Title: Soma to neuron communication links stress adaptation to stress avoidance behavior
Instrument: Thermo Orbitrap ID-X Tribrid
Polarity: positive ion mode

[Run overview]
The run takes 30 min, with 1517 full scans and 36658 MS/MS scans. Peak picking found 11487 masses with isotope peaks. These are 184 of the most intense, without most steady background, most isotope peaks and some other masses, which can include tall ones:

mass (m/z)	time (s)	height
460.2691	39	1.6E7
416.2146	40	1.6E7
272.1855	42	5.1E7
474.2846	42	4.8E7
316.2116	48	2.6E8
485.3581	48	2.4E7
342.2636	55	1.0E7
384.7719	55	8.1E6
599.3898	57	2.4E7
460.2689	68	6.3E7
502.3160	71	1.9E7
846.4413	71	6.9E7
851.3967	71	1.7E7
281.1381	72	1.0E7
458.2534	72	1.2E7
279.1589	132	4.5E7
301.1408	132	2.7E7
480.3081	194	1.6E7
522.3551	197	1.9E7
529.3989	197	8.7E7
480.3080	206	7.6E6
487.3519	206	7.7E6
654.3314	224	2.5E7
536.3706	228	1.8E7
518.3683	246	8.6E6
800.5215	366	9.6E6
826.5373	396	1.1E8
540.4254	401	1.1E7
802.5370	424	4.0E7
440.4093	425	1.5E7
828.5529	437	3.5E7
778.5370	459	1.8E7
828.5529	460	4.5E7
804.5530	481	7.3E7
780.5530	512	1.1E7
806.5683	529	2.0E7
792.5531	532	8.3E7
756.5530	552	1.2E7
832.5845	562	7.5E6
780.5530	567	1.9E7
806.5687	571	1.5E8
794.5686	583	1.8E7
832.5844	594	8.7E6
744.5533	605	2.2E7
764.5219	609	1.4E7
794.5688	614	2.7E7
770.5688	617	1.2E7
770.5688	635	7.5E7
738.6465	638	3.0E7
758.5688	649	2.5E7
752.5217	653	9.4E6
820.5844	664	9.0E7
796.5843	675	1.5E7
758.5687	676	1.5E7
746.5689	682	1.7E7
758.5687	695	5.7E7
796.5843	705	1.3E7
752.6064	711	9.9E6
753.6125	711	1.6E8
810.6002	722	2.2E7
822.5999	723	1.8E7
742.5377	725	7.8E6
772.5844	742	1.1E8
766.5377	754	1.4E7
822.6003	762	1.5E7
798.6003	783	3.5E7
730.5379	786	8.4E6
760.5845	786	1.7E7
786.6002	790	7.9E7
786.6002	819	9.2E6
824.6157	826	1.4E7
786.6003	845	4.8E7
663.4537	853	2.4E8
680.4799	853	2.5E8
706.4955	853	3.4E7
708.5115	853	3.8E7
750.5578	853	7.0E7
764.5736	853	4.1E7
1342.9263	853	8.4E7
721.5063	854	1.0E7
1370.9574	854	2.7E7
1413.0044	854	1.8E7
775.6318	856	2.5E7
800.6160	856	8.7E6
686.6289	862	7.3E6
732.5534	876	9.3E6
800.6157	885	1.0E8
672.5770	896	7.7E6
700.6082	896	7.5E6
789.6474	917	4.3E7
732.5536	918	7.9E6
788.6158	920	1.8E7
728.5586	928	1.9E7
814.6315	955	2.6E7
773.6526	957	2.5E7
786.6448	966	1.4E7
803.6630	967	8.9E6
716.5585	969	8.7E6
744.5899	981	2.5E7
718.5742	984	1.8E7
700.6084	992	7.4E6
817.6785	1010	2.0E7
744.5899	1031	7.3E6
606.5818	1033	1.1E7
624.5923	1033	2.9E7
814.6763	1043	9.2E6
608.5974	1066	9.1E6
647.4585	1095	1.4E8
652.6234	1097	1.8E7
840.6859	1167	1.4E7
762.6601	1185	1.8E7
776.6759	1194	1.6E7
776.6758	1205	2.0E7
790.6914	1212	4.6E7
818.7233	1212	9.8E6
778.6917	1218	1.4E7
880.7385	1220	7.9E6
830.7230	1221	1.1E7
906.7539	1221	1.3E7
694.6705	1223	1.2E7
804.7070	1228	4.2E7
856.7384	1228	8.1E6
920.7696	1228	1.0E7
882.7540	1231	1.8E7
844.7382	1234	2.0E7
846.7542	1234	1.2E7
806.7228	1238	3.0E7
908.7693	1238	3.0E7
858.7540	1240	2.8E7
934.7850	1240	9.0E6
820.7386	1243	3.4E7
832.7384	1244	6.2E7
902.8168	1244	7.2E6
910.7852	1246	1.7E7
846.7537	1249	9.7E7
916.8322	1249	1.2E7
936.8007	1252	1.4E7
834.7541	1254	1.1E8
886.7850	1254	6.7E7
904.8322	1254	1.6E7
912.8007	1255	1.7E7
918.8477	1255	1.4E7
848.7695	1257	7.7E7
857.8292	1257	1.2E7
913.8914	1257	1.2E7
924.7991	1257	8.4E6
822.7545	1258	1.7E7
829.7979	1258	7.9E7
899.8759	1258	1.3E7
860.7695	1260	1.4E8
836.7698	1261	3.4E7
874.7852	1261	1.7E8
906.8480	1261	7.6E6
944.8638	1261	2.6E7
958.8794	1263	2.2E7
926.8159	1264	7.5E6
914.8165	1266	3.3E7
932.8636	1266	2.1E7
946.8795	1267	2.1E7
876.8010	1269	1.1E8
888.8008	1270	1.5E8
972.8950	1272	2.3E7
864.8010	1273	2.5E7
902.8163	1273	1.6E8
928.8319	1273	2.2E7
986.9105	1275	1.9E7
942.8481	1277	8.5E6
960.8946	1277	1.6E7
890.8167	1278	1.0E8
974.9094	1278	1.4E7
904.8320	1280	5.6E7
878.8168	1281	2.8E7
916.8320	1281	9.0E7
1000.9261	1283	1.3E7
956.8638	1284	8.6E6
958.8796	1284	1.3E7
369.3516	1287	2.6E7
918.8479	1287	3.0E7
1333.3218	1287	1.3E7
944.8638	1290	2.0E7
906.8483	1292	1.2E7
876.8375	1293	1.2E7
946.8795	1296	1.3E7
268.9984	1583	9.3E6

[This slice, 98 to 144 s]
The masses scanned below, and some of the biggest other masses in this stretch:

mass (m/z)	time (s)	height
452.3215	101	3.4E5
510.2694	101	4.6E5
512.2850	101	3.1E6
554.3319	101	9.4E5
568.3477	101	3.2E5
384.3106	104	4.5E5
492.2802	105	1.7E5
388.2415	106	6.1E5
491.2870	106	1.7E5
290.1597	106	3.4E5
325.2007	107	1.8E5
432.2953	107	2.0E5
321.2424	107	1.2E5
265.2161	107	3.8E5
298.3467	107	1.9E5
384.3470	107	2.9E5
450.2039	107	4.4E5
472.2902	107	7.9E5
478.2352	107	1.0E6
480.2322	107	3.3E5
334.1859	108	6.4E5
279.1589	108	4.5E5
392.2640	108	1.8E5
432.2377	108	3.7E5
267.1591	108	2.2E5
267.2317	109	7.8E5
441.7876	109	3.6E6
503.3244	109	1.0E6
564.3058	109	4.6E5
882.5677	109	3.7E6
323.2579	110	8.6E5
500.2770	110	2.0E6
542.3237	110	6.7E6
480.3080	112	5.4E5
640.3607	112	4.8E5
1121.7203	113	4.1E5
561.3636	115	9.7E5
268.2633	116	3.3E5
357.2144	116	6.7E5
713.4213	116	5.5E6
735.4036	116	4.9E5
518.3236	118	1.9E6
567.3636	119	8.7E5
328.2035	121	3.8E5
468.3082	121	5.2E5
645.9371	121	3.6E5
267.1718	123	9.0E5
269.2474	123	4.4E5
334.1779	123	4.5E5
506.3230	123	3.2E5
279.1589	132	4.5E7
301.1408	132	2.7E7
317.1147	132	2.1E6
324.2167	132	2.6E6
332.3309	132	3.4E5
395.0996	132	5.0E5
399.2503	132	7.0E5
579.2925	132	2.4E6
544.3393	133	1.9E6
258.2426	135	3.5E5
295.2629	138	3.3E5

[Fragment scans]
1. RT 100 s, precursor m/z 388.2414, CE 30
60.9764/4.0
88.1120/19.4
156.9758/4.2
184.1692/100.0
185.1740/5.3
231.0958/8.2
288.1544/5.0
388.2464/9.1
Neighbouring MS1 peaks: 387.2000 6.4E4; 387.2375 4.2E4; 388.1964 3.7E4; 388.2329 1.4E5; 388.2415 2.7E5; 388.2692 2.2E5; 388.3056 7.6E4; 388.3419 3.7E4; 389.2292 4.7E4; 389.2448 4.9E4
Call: Ranked ion formulas (unconfirmed): C22H34N3OS+ 0.60. The first would be C22H33N3OS as [M+H]+. Under C22H34N3OS+: fragments: 184.1692 C11H22NO+, 88.1120 C5H14N+. The spectrum may be mixed.

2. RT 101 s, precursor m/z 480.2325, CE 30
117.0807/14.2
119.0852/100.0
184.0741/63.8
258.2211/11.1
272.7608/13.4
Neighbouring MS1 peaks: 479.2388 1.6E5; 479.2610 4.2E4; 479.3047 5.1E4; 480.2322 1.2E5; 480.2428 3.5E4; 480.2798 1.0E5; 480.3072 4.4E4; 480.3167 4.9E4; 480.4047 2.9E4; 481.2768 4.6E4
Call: By mass alone: 119.0852 C9H11+. The spectrum may be mixed.

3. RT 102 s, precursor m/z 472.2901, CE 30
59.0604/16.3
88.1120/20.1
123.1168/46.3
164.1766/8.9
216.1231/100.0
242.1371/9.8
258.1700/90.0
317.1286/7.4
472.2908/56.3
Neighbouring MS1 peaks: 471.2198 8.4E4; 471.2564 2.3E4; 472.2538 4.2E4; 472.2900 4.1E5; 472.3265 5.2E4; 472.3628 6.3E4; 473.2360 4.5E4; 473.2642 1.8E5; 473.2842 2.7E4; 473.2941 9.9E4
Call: By mass alone: 123.1168 C9H15+, 88.1120 C5H14N+, 59.0604 C2H7N2+.

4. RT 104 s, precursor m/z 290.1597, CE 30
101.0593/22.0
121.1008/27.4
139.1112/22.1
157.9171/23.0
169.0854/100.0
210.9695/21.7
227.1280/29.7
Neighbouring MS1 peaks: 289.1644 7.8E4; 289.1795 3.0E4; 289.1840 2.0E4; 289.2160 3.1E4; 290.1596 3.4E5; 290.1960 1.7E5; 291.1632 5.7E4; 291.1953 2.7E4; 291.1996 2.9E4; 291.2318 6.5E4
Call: Likely formula C13H20O6 ([M+NH4]+, ion C13H24NO6+). This scan alone may not settle the call.
Candidates for C13H20O6 [M+NH4]+, with the chance of each:
- 6,8-dioxotridecanedioic acid, O=C(O)CCCCC(=O)CC(=O)CCCCC(=O)O, p=0.04
- CCC1CC(=O)OC(C)CC(=O)OC(C)CC(=O)O1, p=0.03
- CC(C)(CC(=O)CC(=O)CC(C)(C)C(=O)O)C(=O)O (in silico), p=0.03
- not listed, p=0.90
Annotated peaks:
- 101.0593: C5H9O2+
- 121.1008: C9H13+
- 139.1112: C9H15O+
- 169.0854: C9H13O3+
- 227.1280: C12H19O4+ loss of CH5NO2

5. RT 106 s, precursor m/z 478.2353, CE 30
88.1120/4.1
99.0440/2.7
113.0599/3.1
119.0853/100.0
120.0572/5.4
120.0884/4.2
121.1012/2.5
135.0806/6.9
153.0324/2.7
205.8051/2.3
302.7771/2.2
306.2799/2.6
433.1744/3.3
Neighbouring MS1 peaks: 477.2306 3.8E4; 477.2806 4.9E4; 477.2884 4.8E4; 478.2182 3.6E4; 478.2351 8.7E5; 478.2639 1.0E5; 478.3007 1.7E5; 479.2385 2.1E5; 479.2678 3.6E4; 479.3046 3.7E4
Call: By mass alone: 135.0806 C9H11O+, 119.0853 C9H11+. Ranked ion formulas (unconfirmed): C26H37ClNO5+ 0.26.

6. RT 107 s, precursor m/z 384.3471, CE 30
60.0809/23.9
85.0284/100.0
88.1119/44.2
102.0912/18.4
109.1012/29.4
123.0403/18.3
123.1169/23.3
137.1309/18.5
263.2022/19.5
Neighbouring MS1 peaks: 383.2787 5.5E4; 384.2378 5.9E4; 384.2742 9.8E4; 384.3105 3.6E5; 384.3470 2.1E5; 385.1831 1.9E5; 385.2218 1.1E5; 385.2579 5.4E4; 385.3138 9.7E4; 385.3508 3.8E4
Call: Tentative composition C23H46NO3+. The spectrum may be mixed.
Annotated peaks:
- 60.0809: C3H10N+
- 85.0284: C4H5O2+
- 88.1119: C5H14N+
- 102.0912: C5H12NO+
- 109.1012: C8H13+
- 123.1169: C9H15+

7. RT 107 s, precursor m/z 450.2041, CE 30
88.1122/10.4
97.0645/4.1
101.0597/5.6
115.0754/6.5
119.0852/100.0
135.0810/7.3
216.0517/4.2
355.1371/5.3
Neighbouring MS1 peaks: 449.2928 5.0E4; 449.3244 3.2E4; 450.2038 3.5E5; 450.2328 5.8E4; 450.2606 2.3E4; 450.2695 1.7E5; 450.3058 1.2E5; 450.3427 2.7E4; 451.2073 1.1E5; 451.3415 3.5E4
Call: By mass alone: 119.0852 C9H11+, 115.0754 C6H11O2+, 101.0597 C5H9O2+, 88.1122 C5H14N+. The spectrum may be mixed.

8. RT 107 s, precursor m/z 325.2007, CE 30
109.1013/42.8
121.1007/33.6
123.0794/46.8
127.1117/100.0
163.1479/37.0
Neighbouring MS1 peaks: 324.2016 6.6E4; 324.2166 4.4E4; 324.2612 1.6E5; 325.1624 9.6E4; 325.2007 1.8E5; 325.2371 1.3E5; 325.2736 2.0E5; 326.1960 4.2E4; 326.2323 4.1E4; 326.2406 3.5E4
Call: Tentative composition C18H29O5+. The spectrum may be mixed.
Candidates for C18H28O5 [M+H]+, with the chance of each:
- Hymeglusin, CC(=CC(=O)O)C=C(C)CC(C)CCCCC1OC(=O)C1CO, p=0.18
- not listed, p=0.82
Annotated peaks:
- 109.1013: C8H13+
- 121.1007: C9H13+
- 123.0794: C8H11O+
- 127.1117: C8H15O+
- 163.1479: C12H19+

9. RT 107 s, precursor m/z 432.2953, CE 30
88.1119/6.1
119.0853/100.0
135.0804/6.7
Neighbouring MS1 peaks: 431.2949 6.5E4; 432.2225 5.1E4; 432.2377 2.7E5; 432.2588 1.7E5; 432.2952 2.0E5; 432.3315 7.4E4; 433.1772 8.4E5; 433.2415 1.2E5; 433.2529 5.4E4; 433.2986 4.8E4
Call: Ranked ion formulas (unconfirmed): C22H42NO7+ 0.81. Under C22H42NO7+: assigned product ions: 135.0804 C9H11O+, 119.0853 C9H11+. The spectrum may be mixed.

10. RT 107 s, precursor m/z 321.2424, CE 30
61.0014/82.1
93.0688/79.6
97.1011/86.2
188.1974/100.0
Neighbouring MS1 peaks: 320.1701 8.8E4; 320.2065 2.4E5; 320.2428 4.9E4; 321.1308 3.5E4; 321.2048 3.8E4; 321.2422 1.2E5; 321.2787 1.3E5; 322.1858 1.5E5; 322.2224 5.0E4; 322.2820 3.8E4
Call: Composition C20H33O3+; not identified further. This scan alone may not settle the call. The spectrum may be mixed.

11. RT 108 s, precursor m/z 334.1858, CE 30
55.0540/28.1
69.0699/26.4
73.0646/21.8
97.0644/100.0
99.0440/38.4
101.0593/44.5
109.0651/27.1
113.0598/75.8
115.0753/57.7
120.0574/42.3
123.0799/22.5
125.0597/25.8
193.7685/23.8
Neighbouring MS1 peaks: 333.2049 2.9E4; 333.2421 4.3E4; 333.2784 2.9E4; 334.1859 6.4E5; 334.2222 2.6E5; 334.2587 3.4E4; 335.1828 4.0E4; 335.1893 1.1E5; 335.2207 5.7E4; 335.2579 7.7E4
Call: Composition C15H28NO7+; not identified further. This scan alone may not settle the call.
Annotated peaks:
- 55.0540: C4H7+
- 69.0699: C5H9+
- 73.0646: C4H9O+
- 97.0644: C6H9O+
- 99.0440: C5H7O2+
- 101.0593: C5H9O2+
- 109.0651: C7H9O+
- 113.0598: C6H9O2+
- 115.0753: C6H11O2+
- 120.0574: C8H8O+•
- 123.0799: C8H11O+
- 125.0597: C7H9O2+

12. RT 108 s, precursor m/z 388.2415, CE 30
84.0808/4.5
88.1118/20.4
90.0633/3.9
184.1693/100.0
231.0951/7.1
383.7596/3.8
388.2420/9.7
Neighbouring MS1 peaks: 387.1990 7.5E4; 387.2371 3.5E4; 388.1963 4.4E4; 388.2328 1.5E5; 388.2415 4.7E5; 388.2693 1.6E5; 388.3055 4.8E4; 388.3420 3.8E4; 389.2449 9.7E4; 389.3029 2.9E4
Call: Ranked ion formulas (unconfirmed): C22H34N3OS+ 0.91. The first would be C22H33N3OS as [M+H]+. Under C22H34N3OS+: fragments: 231.0951 C13H15N2S+, 184.1693 C11H22NO+, 88.1118 C5H14N+, 84.0808 C5H10N+. The spectrum may be mixed.

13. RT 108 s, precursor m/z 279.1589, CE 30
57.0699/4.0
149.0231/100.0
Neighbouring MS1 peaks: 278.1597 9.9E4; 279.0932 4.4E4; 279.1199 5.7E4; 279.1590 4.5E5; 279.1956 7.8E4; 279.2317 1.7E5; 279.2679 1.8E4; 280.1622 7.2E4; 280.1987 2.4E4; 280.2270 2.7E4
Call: Likely formula C16H22O4 ([M+H]+, ion C16H23O4+). Class: Benzene and substituted derivatives.
Annotated peaks:
- 57.0699: C4H9+
- 149.0231: C8H5O3+

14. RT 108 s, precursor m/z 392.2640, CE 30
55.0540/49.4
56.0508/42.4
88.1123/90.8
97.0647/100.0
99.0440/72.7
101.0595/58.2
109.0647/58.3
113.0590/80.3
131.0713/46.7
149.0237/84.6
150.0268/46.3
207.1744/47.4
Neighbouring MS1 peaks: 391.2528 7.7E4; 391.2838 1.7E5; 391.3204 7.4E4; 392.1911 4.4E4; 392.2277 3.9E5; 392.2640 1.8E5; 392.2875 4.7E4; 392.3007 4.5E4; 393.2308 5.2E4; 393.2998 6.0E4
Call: Tentative composition C19H38NO7+. The spectrum may be mixed.
Annotated peaks:
- 55.0540: C4H7+
- 88.1123: C5H14N+
- 97.0647: C6H9O+
- 99.0440: C5H7O2+
- 101.0595: C5H9O2+
- 109.0647: C7H9O+
- 113.0590: C6H9O2+
- 149.0237: C8H5O3+
- 207.1744: C14H23O+

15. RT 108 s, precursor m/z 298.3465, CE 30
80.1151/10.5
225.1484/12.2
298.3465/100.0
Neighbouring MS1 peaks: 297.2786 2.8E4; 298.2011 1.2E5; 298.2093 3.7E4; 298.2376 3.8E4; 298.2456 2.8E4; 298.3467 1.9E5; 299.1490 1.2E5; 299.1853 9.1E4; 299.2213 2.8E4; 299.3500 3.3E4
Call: Tentative composition C20H44N+. This scan alone may not settle the call. The spectrum may be mixed.

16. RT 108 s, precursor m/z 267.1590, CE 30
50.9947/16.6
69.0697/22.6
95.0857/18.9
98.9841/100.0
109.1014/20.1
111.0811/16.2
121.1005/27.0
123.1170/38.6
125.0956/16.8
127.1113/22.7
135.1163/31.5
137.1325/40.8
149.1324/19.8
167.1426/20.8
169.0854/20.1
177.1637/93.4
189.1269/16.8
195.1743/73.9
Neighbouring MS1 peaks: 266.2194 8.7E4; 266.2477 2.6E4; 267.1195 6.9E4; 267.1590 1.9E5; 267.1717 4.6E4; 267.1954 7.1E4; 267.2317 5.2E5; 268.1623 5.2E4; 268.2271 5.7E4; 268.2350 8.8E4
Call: Composition C15H23O4+; not identified further. The spectrum may be mixed.
Annotated peaks:
- 69.0697: C5H9+
- 95.0857: C7H11+
- 109.1014: C8H13+
- 111.0811: C7H11O+
- 121.1005: C9H13+
- 123.1170: C9H15+
- 125.0956: C8H13O+
- 127.1113: C8H15O+
- 135.1163: C10H15+
- 137.1325: C10H17+
- 149.1324: C11H17+
- 167.1426: C11H19O+
- 169.0854: C9H13O3+ loss of C6H10O
- 177.1637: C13H21+ loss of C2H2O4
- 189.1269: C13H17O+ loss of C2H6O3
- 195.1743: C13H23O+ loss of C2O3

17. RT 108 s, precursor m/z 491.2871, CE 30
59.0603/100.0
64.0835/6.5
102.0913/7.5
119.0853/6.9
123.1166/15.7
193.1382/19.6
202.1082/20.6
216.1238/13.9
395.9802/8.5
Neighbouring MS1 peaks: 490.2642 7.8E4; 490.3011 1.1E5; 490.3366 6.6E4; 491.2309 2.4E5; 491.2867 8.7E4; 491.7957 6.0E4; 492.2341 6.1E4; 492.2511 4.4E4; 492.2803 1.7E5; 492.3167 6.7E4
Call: By mass alone: 123.1166 C9H15+, 119.0853 C9H11+, 102.0913 C5H12NO+, 59.0603 C2H7N2+. The spectrum may be mixed.

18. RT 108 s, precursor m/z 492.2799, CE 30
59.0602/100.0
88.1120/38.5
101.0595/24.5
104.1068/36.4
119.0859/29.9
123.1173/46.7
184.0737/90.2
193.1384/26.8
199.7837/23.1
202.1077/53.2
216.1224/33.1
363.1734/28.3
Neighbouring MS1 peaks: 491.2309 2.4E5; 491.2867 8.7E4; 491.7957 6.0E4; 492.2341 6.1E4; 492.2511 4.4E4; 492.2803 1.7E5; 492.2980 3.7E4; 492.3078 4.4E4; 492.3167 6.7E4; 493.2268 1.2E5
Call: By mass alone: 104.1068 C5H14NO+, 101.0595 C5H9O2+, 88.1120 C5H14N+, 59.0602 C2H7N2+. Often a marker: 104.1068 (choline); isomers are possible. The spectrum may be mixed.

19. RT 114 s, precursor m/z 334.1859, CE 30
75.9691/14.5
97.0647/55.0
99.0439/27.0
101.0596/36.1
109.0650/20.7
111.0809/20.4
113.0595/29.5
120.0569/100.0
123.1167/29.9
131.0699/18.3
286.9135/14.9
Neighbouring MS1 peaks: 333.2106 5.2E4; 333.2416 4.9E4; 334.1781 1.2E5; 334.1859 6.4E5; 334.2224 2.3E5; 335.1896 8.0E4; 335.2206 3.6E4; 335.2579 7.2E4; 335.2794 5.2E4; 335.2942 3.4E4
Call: Likely formula C15H24O7 ([M+NH4]+, ion C15H28NO7+). This scan alone may not settle the call.
Annotated peaks:
- 97.0647: C6H9O+
- 99.0439: C5H7O2+
- 101.0596: C5H9O2+
- 109.0650: C7H9O+
- 111.0809: C7H11O+
- 113.0595: C6H9O2+
- 120.0569: C8H8O+•
- 123.1167: C9H15+
- 131.0699: C6H11O3+

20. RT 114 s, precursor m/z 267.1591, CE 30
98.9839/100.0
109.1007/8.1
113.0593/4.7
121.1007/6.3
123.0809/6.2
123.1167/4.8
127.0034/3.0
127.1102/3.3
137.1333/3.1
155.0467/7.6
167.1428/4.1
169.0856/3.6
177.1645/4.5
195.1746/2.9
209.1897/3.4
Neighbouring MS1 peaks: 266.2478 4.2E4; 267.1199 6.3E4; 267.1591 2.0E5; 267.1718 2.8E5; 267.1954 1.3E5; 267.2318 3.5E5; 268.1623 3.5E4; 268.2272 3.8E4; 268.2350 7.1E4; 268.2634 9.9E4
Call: Composition C15H23O4+; not identified further. This scan alone may not settle the call. Some main peaks are unassigned, so the spectrum may be mixed. The spectrum may be mixed.

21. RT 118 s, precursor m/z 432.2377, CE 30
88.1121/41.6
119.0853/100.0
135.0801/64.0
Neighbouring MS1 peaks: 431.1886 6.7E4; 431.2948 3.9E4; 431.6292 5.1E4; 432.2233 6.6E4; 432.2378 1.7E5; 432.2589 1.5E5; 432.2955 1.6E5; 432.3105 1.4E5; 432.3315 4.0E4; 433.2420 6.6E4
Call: Composition C24H34NO6+; not identified further.
Annotated peaks:
- 88.1121: C5H14N+
- 119.0853: C9H11+
- 135.0801: C9H11O+

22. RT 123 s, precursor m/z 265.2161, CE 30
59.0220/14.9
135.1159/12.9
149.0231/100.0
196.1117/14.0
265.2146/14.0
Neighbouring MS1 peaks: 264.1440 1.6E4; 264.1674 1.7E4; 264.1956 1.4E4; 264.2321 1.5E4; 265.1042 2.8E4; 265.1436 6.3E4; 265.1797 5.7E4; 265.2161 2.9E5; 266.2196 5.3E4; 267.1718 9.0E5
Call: Tentative composition C17H29O2+. This scan alone may not settle the call. Some main peaks are unassigned, so the spectrum may be mixed.

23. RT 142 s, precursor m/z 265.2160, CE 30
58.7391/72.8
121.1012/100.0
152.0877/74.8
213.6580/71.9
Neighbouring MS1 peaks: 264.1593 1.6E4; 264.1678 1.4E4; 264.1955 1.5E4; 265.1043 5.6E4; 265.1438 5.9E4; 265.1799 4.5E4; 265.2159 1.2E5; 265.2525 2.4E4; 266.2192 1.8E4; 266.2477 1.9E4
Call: Tentative composition C17H29O2+. Another ion of the same compound would help confirm this. Some main peaks are unassigned, so the spectrum may be mixed. The spectrum may be mixed.

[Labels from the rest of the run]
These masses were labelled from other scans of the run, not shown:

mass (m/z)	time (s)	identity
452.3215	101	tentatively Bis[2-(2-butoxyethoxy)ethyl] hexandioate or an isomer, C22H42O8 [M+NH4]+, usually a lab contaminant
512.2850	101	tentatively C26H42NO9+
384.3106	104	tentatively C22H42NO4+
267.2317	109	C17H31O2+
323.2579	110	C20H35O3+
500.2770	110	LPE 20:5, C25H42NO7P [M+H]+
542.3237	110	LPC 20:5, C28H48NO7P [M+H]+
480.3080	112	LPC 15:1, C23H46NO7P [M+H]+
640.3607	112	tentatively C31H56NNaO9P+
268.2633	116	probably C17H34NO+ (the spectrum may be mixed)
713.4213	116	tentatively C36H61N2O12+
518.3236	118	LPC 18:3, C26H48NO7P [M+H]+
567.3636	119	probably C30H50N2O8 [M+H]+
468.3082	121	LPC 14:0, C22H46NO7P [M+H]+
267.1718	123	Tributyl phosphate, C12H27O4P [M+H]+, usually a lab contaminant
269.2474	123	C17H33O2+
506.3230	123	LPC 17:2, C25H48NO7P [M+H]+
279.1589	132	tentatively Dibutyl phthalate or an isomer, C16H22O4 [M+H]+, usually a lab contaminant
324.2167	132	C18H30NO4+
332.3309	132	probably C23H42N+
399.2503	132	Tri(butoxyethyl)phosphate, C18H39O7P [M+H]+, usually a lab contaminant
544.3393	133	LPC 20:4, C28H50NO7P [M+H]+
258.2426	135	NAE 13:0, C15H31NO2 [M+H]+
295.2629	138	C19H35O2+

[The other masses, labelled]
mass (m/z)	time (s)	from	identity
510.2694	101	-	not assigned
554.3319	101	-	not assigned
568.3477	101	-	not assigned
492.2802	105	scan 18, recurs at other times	not assigned (perhaps background, or a peak's tail)
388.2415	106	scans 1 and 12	not assigned
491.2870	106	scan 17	not assigned
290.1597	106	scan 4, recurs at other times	probably C13H20O6 [M+NH4]+ (perhaps background, or a peak's tail)
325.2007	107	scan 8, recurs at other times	tentatively C18H29O5+ (the spectrum may be mixed) (perhaps background, or a peak's tail)
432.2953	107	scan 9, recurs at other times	not assigned (perhaps background, or a peak's tail)
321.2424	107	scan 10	probably C20H33O3+ (the spectrum may be mixed)
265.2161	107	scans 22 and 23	tentatively C17H29O2+ (the spectrum may be mixed)
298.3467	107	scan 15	tentatively C20H44N+ (the spectrum may be mixed)
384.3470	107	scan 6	tentatively C23H46NO3+ (the spectrum may be mixed)
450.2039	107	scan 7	not assigned
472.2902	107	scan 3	not assigned
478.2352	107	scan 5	not assigned
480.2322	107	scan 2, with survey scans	probably an isotope peak of 478.2352
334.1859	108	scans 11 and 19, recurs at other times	probably C15H24O7 [M+NH4]+ (perhaps background, or a peak's tail)
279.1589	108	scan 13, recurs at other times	probably C16H22O4 [M+H]+ (perhaps background, or a peak's tail)
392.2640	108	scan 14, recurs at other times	tentatively C19H38NO7+ (the spectrum may be mixed) (perhaps background, or a peak's tail)
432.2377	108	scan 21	C24H34NO6+
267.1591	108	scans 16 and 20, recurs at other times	C15H23O4+ (the spectrum may be mixed) (perhaps background, or a peak's tail)
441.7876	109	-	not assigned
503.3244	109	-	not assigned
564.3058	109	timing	probably [M+Na]+ of the molecule that gives 542.3237 (LPC 20:5)
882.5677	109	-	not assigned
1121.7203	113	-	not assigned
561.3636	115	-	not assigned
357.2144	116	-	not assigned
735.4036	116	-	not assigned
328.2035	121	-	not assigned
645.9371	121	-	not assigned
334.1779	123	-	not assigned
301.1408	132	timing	probably [M+Na]+ of the molecule that gives 279.1589 (tentatively Dibutyl phthalate or an isomer), usually a lab contaminant
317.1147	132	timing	probably [M+K]+ of the molecule that gives 279.1589 (tentatively Dibutyl phthalate or an isomer), usually a lab contaminant
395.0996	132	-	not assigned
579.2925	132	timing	probably [2M+Na]+ of the molecule that gives 279.1589 (tentatively Dibutyl phthalate or an isomer), usually a lab contaminant

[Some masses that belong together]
- At 110 s, 2 masses probably come from one molecule, LPC 20:5 (C28H48NO7P): 542.3237 [M+H]+ and 564.3058 [M+Na]+.
- At 132 s, 4 masses probably come from one molecule, tentatively Dibutyl phthalate or an isomer (C16H22O4), usually a lab contaminant: 279.1589 [M+H]+, 301.1408 [M+Na]+, 317.1147 [M+K]+ and 579.2925 [2M+Na]+.